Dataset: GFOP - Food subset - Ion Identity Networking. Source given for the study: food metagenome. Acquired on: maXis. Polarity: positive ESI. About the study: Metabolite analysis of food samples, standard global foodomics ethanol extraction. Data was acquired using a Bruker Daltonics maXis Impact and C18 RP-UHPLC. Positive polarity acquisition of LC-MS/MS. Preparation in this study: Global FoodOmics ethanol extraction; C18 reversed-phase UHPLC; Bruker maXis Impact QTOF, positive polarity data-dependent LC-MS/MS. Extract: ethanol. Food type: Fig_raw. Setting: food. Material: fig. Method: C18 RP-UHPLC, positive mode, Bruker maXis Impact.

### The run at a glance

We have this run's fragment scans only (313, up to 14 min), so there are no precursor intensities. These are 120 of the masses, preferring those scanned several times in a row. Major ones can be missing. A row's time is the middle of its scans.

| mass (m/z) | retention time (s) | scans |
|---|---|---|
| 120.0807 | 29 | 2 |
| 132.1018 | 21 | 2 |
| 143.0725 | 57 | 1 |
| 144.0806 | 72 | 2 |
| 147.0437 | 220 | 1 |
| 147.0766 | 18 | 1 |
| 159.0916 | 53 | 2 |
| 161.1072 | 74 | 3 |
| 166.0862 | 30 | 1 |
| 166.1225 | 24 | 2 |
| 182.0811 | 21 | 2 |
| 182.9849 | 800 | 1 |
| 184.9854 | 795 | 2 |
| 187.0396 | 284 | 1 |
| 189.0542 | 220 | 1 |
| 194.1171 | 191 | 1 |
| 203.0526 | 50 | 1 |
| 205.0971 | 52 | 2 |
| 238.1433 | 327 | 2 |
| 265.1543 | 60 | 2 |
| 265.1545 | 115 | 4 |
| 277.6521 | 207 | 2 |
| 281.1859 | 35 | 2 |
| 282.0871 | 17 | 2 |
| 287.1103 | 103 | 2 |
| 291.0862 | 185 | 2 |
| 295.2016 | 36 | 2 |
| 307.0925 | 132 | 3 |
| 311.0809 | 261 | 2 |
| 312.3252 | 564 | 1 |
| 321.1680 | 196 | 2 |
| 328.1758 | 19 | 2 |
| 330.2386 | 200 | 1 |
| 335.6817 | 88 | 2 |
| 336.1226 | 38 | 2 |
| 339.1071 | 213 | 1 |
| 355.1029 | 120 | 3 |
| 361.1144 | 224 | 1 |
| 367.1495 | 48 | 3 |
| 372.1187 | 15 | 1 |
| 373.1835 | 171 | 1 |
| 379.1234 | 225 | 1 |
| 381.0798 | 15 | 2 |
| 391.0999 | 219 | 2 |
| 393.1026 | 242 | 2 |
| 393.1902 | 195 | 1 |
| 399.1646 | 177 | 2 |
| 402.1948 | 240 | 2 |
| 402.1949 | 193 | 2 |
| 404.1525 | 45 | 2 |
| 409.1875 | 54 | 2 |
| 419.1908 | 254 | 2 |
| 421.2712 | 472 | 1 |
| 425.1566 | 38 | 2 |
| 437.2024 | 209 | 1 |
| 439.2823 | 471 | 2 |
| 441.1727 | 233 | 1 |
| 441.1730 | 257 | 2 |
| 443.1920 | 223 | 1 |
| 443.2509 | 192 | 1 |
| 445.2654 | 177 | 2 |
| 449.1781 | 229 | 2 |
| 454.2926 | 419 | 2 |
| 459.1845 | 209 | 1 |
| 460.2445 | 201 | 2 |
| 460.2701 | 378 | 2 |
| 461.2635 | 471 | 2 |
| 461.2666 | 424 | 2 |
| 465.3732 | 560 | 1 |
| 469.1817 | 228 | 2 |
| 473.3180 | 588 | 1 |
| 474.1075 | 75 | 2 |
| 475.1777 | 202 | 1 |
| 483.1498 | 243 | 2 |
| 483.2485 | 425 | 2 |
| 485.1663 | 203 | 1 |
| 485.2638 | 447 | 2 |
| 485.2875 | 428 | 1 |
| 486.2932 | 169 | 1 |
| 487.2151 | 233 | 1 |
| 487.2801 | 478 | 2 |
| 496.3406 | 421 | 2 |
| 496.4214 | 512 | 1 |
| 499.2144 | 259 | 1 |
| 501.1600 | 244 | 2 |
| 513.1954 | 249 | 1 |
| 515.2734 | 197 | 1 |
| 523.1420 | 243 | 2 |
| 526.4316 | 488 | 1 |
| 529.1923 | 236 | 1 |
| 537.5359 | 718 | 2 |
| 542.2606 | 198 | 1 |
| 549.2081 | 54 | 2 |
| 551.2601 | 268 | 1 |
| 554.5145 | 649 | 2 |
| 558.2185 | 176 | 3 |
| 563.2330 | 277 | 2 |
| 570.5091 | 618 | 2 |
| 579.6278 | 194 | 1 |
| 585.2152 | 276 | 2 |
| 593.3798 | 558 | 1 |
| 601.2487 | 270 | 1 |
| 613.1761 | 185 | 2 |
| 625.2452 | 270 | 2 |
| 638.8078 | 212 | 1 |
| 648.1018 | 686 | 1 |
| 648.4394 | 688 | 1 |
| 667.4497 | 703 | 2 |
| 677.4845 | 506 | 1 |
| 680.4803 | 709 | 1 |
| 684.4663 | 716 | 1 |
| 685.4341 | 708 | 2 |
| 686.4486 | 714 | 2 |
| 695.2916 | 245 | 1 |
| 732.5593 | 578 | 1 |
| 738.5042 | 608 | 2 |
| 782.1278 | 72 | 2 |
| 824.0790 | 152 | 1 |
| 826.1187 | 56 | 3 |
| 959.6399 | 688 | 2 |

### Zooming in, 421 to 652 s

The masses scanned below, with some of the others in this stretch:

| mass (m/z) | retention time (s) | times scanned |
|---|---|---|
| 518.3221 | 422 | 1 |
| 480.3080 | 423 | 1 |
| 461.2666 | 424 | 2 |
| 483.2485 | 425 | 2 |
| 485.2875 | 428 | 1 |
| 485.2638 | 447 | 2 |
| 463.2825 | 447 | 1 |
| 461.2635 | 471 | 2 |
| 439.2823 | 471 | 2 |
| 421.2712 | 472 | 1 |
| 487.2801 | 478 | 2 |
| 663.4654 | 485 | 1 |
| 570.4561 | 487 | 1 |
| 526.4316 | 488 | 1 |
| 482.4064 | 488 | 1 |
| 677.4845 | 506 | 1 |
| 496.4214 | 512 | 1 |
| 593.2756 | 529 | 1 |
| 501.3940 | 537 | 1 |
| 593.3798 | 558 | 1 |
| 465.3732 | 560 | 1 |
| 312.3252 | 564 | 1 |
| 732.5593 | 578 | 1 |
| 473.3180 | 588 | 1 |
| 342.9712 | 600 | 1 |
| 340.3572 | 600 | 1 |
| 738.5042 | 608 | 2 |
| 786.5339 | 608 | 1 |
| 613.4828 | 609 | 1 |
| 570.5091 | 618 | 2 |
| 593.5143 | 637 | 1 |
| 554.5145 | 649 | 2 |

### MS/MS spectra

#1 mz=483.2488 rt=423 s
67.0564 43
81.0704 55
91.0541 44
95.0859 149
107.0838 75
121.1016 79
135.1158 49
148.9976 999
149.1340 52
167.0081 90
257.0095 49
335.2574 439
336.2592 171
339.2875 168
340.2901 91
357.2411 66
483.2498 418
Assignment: Ion C23H41NaO7P+, likely [M+Na]+ of C23H41O7P; structure open. (p = 0.96).
Peak assignments: 81.0704: C6H9+; 91.0541: C7H7+; 95.0859: C7H11+; 121.1016: C9H13+; 135.1158: C10H15+; 148.9976: C2H7NaO4P+; 167.0081: C2H9NaO5P+; 335.2574: C21H35O3+; 483.2498: C23H41NaO7P+ precursor
Chance of each structure for C23H41O7P [M+Na]+: CCC=CCC=CCC=CCCCCCCCC(=O)OCC(O)COP(=O)(O)OCC (0.43); CCC=CCC=CCC=CCCCCCCCC(=O)OC(CO)COP(=O)(O)OCC (in silico) (0.03); none of these (0.54)

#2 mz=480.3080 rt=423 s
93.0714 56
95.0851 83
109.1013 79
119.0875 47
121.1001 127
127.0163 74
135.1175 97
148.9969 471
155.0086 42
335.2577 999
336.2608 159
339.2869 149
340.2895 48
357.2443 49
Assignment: The ion is C23H47NO7P+. This scan alone may not settle the call. (p = 0.95).
Peak assignments: 95.0851: C7H11+; 109.1013: C8H13+; 121.1001: C9H13+; 127.0163: C2H8O4P+; 135.1175: C10H15+; 335.2577: C21H35O3+

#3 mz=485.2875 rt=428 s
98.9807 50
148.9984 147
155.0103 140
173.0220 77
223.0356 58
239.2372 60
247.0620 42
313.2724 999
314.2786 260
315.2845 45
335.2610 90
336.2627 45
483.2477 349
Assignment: Likely the lipid LPG 16:0 (C22H45O9P, [M+H]+). This scan alone may not settle the call. (p = 0.78).
Peak assignments: 155.0103: C3H8O5P+; 223.0356: C7H12O6P+; 239.2372: C16H31O+; 313.2724: C19H37O3+

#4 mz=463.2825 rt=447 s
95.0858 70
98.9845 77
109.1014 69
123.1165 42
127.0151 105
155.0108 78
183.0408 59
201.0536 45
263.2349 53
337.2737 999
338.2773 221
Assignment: [M+H]+ of C23H43O7P; a weak lead is CCCCCC=CCC=CCCCCCCCC(=O)OCC(O)COP(=O)(O)OCC or something close to it. (p = 0.53).
Peak assignments: 95.0858: C7H11+; 98.9845: H4O4P+; 109.1014: C8H13+; 123.1165: C9H15+; 127.0151: C2H8O4P+; 155.0108: C3H8O5P+; 183.0408: C5H12O5P+; 201.0536: C12H9O3+; 337.2737: C21H37O3+
Chance of each structure for C23H43O7P [M+H]+: CCCCCC=CCC=CCCCCCCCC(=O)OCC(O)COP(=O)(O)OCC (0.41); CCCCCC=CCC=CCCCCCCCC(=O)OC(CO)COP(=O)(O)OCC (in silico) (0.05); none of these (0.54)

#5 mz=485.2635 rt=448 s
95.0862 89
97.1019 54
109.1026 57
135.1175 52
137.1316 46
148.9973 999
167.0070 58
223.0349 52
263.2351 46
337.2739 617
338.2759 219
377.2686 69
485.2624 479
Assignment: Comes out with scan 4, and together they fit one molecule, C23H43O7P, as [M+H]+ there and [M+Na]+ here. [M+Na]+ of C23H43O7P; a weak lead is CCCCCC=CCC=CCCCCCCCC(=O)OCC(O)COP(=O)(O)OCC or something close to it. (p = 0.52).
Peak assignments: 95.0862: C7H11+; 97.1019: C7H13+; 135.1175: C10H15+; 137.1316: C10H17+; 148.9973: C2H7NaO4P+; 167.0070: C2H9NaO5P+; 223.0349: C5H13NaO6P+; 263.2351: C16H32NaO+; 337.2739: C21H37O3+; 377.2686: C23H37O4+; 485.2624: C23H43NaO7P+ precursor
Chance of each structure for C23H43O7P [M+Na]+: CCCCCC=CCC=CCCCCCCCC(=O)OCC(O)COP(=O)(O)OCC (0.35); CCCCCC=CCC=CCCCCCCCC(=O)OCC(O)COP(=O)(OC)OC (in silico) (0.07); none of these (0.58)

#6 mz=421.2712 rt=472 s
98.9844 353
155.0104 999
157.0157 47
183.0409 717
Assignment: Ion formula probably C21H42O6P+. (p = 0.58).
Peak assignments: 98.9844: H4O4P+; 155.0104: C3H8O5P+; 183.0409: C5H12O5P+

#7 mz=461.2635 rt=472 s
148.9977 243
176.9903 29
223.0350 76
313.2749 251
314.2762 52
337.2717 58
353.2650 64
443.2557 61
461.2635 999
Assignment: [M+Na]+ of C21H43O7P; a weak lead is CCCCCCCCCCCCCCCC(=O)OCC(O)COP(=O)(O)OCC or something close to it. (p = 0.69). Class: Glycerophospholipids.
Peak assignments: 148.9977: C2H7NaO4P+; 223.0350: C5H13NaO6P+; 313.2749: C19H37O3+; 337.2717: C19H38NaO3+; 353.2650: C19H38NaO4+; 461.2635: C21H43NaO7P+ precursor

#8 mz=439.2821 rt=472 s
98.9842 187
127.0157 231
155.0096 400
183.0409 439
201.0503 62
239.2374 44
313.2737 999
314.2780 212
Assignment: Appears at about the same time as scan 7, and together they fit one molecule, C21H43O7P, as [M+Na]+ there and [M+H]+ here. [M+H]+ of C21H43O7P; a weak lead is CCCCCCCCCCCCCCCC(=O)OCC(O)COP(=O)(O)OCC or something close to it. (p = 0.69).
Peak assignments: 98.9842: H4O4P+; 127.0157: C2H8O4P+; 155.0096: C3H8O5P+; 183.0409: C5H12O5P+; 239.2374: C16H31O+; 313.2737: C19H37O3+

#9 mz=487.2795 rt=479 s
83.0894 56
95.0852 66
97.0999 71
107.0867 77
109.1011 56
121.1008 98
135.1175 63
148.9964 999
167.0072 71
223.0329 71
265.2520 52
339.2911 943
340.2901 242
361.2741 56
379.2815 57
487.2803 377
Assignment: Ion C23H45NaO7P+, likely [M+Na]+ of C23H45O7P; structure open. This scan alone may not settle the call. (p = 0.89).
Peak assignments: 95.0852: C7H11+; 109.1011: C8H13+; 121.1008: C9H13+; 135.1175: C10H15+; 148.9964: C2H7NaO4P+; 167.0072: C2H9NaO5P+; 265.2520: C18H33O+; 379.2815: C21H40NaO4+; 487.2803: C23H45NaO7P+ precursor
Chance of each structure for C23H45O7P [M+Na]+: CCCCCCCCC=CCCCCCCCC(=O)OCC(O)COP(=O)(O)OCC (0.37); CCCCCCCCC=CCCCCCCCC(=O)OCC(O)COP(=O)(OC)OC (0.20); none of these (0.43)

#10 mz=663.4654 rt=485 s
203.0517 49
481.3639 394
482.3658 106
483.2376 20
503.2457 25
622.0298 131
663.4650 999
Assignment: Ion formula probably C33H68NaO11+. This ion alone may not settle the call.

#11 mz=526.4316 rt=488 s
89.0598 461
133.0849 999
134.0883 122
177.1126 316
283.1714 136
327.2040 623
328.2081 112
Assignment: Ion C27H60NO8+, likely [M+NH4]+ of C27H56O8; structure open. This scan alone may not settle the call. (p = 0.92).
Chance of each structure for C27H56O8 [M+NH4]+: CCCCCCCCCCCCCOCCOCCOCCOCCOCCOCCOCCO (0.15); CCCCCCCCCCCC(C)OCCOCCOCCOCCOCCOCCOCCO (in silico) (0.08); none of these (0.77)

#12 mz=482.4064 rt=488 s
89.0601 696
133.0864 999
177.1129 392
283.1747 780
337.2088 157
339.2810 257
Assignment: Ion C25H56NO7+, likely [M+NH4]+ of C25H52O7; structure open. (p = 0.92).
Peak assignments: 283.1747: C12H27O7+
Chance of each structure for C25H52O7 [M+NH4]+: CCCCCCCCCCCCCOCCOCCOCCOCCOCCOCCO (0.28); CCCCCCCCCCCC(C)OCCOCCOCCOCCOCCOCCO (in silico) (0.06); none of these (0.66)

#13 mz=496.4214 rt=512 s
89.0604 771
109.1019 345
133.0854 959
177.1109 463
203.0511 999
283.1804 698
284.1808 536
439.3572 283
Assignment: Ion formula probably C26H58NO7+. This scan alone may not settle the call.

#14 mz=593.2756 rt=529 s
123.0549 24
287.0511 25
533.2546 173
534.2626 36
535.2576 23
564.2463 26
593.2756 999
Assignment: Ion formula probably C35H37N4O5+. (p = 0.50).
Peak assignments: 123.0549: C6H7N2O+; 533.2546: C33H33N4O3+ loss of C2H4O2; 564.2463: C34H34N3O5+ loss of CH3N; 593.2756: C35H37N4O5+ precursor

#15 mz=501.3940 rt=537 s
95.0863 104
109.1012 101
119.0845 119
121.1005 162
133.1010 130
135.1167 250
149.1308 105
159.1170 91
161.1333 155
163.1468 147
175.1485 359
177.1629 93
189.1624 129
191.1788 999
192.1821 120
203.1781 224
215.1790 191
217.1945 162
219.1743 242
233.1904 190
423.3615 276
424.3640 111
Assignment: The ion is C32H53O4+. (p = 1.00). Class: Prenol lipids.
Peak assignments: 95.0863: C7H11+; 109.1012: C8H13+; 119.0845: C9H11+; 121.1005: C9H13+; 133.1010: C10H13+; 135.1167: C10H15+; 159.1170: C12H15+; 161.1333: C12H17+; 175.1485: C13H19+; 177.1629: C13H21+; 191.1788: C14H23+; 215.1790: C16H23+; 217.1945: C16H25+; 219.1743: C15H23O+; 233.1904: C16H25O+; 423.3615: C30H47O+ loss of C2H6O3

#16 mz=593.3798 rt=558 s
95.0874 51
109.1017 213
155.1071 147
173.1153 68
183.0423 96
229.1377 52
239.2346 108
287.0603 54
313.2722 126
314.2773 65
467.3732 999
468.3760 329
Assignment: Ion C30H58O9P+, likely [M+H]+ of C30H57O9P; structure open. (p = 0.83).
Peak assignments: 109.1017: C8H13+; 155.1071: C9H15O2+; 183.0423: C5H12O5P+; 313.2722: C19H37O3+; 467.3732: C28H51O5+
Chance of each structure for C30H57O9P [M+H]+: CCCCCCCCCCCCCCCC(=O)OCC(COP(=O)(O)OCC)OC(=O)CCCCCCCC=O (in silico) (0.20); none of these (0.80)

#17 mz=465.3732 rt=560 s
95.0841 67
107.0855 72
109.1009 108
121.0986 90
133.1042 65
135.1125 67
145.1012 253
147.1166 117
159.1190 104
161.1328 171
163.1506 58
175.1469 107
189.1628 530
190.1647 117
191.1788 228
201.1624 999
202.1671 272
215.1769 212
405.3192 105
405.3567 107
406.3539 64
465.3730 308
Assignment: The ion is C32H49O2+. This scan alone may not settle the call.

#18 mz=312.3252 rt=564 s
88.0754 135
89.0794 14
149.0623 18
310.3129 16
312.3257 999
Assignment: Ion C20H42NO+, likely [M+H]+ of C20H41NO; structure open. This scan alone may not settle the call. (p = 0.89).
Peak assignments: 88.0754: C4H10NO+; 312.3257: C20H42NO+ precursor
Chance of each structure for C20H41NO [M+H]+: N-hexadecylbutanamide, CCCCCCCCCCCCCCCCNC(=O)CCC (0.42); none of these (0.58)

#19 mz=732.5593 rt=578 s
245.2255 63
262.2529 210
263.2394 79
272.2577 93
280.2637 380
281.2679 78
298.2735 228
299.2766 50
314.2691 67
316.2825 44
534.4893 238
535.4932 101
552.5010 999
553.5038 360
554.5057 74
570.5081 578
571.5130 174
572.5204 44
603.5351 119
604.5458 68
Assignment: The ion is C40H78NO10+. (p = 0.99).
Peak assignments: 245.2255: C18H29+; 262.2529: C18H32N+; 272.2577: C16H34NO2+; 280.2637: C18H34NO+; 298.2735: C18H36NO2+; 314.2691: C18H36NO3+; 534.4893: C34H64NO3+; 570.5081: C34H68NO5+; 603.5351: C39H71O4+

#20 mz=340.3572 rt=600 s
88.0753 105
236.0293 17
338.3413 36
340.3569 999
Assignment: The ion is C22H46NO+. (p = 0.99).
Peak assignments: 88.0753: C4H10NO+; 340.3569: C22H46NO+ precursor
Chance of each structure for C22H45NO [M+H]+: Docosanamide, CCCCCCCCCCCCCCCCCCCCCC(N)=O (0.12); 4-octadecylmorpholine, CCCCCCCCCCCCCCCCCCN1CCOCC1 (0.03); none of these (0.85)

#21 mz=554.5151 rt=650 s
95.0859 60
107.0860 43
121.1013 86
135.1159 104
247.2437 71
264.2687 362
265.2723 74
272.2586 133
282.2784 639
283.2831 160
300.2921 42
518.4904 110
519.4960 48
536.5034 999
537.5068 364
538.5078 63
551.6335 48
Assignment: Ion C34H68NO4+, likely [M+H]+ of C34H67NO4; structure open. (p = 0.99). Class: Sphingolipids.
Peak assignments: 95.0859: C7H11+; 107.0860: C8H11+; 121.1013: C9H13+; 135.1159: C10H15+; 264.2687: C18H34N+; 272.2586: C16H34NO2+; 282.2784: C18H36NO+; 518.4904: C34H64NO2+ loss of 2 H2O; 536.5034: C34H66NO3+ loss of H2O

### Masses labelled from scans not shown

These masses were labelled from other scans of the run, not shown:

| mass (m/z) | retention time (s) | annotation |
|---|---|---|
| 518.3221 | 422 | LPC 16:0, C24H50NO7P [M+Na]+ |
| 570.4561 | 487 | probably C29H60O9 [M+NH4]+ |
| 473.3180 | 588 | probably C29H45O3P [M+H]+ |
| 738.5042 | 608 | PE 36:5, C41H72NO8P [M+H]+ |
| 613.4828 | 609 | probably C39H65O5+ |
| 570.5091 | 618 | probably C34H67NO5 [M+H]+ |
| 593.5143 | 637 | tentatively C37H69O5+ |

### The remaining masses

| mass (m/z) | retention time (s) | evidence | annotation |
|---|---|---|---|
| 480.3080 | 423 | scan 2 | probably C23H47NO7P+ |
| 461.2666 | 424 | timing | probably [M+H]+ of the molecule that gives 483.2485 (C23H41O7P) |
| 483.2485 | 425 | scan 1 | probably C23H41O7P [M+Na]+ |
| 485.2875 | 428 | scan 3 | likely LPG 16:0, C22H45O9P [M+H]+ |
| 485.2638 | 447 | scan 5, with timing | probably [M+Na]+ of the molecule that gives 463.2825 (tentatively CCCCCC=CCC=CCCCCCCCC(=O)OCC(O)COP(=O)(O)OCC or an isomer) |
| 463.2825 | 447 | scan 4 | tentatively CCCCCC=CCC=CCCCCCCCC(=O)OCC(O)COP(=O)(O)OCC or an isomer, C23H43O7P [M+H]+ |
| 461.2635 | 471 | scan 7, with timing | probably [M+Na]+ of the molecule that gives 439.2823 (tentatively CCCCCCCCCCCCCCCC(=O)OCC(O)COP(=O)(O)OCC or an isomer) |
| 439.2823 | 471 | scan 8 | tentatively CCCCCCCCCCCCCCCC(=O)OCC(O)COP(=O)(O)OCC or an isomer, C21H43O7P [M+H]+ |
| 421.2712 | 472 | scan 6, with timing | probably [M+H-H2O]+ of the molecule that gives 439.2823 (tentatively CCCCCCCCCCCCCCCC(=O)OCC(O)COP(=O)(O)OCC or an isomer) |
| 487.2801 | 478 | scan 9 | probably C23H45O7P [M+Na]+ |
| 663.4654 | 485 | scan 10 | tentatively C33H68NaO11+ |
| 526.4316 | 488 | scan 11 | probably C27H56O8 [M+NH4]+ |
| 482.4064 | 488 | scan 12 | probably C25H52O7 [M+NH4]+ |
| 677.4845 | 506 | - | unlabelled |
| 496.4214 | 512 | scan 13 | tentatively C26H58NO7+ |
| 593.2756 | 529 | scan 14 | tentatively C35H37N4O5+ |
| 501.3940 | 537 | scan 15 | C32H53O4+ |
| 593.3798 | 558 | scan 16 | probably C30H57O9P [M+H]+ |
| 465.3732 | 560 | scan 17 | probably C32H49O2+ |
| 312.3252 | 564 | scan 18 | probably C20H41NO [M+H]+ |
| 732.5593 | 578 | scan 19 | C40H78NO10+ |
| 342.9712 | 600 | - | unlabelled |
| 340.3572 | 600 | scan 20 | C22H46NO+ |
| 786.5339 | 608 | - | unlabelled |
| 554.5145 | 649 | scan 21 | probably C34H67NO4 [M+H]+ |

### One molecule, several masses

- At 425 s, 2 masses probably come from one molecule, C23H41O7P: 483.2485 [M+Na]+ and 461.2666 [M+H]+.
- At 447 s, 2 masses probably come from one molecule, tentatively CCCCCC=CCC=CCCCCCCCC(=O)OCC(O)COP(=O)(O)OCC or an isomer (C23H43O7P): 463.2825 [M+H]+ and 485.2638 [M+Na]+.
- At 471 s, 3 masses probably come from one molecule, tentatively CCCCCCCCCCCCCCCC(=O)OCC(O)COP(=O)(O)OCC or an isomer (C21H43O7P): 439.2823 [M+H]+, 461.2635 [M+Na]+ and 421.2712 [M+H-H2O]+.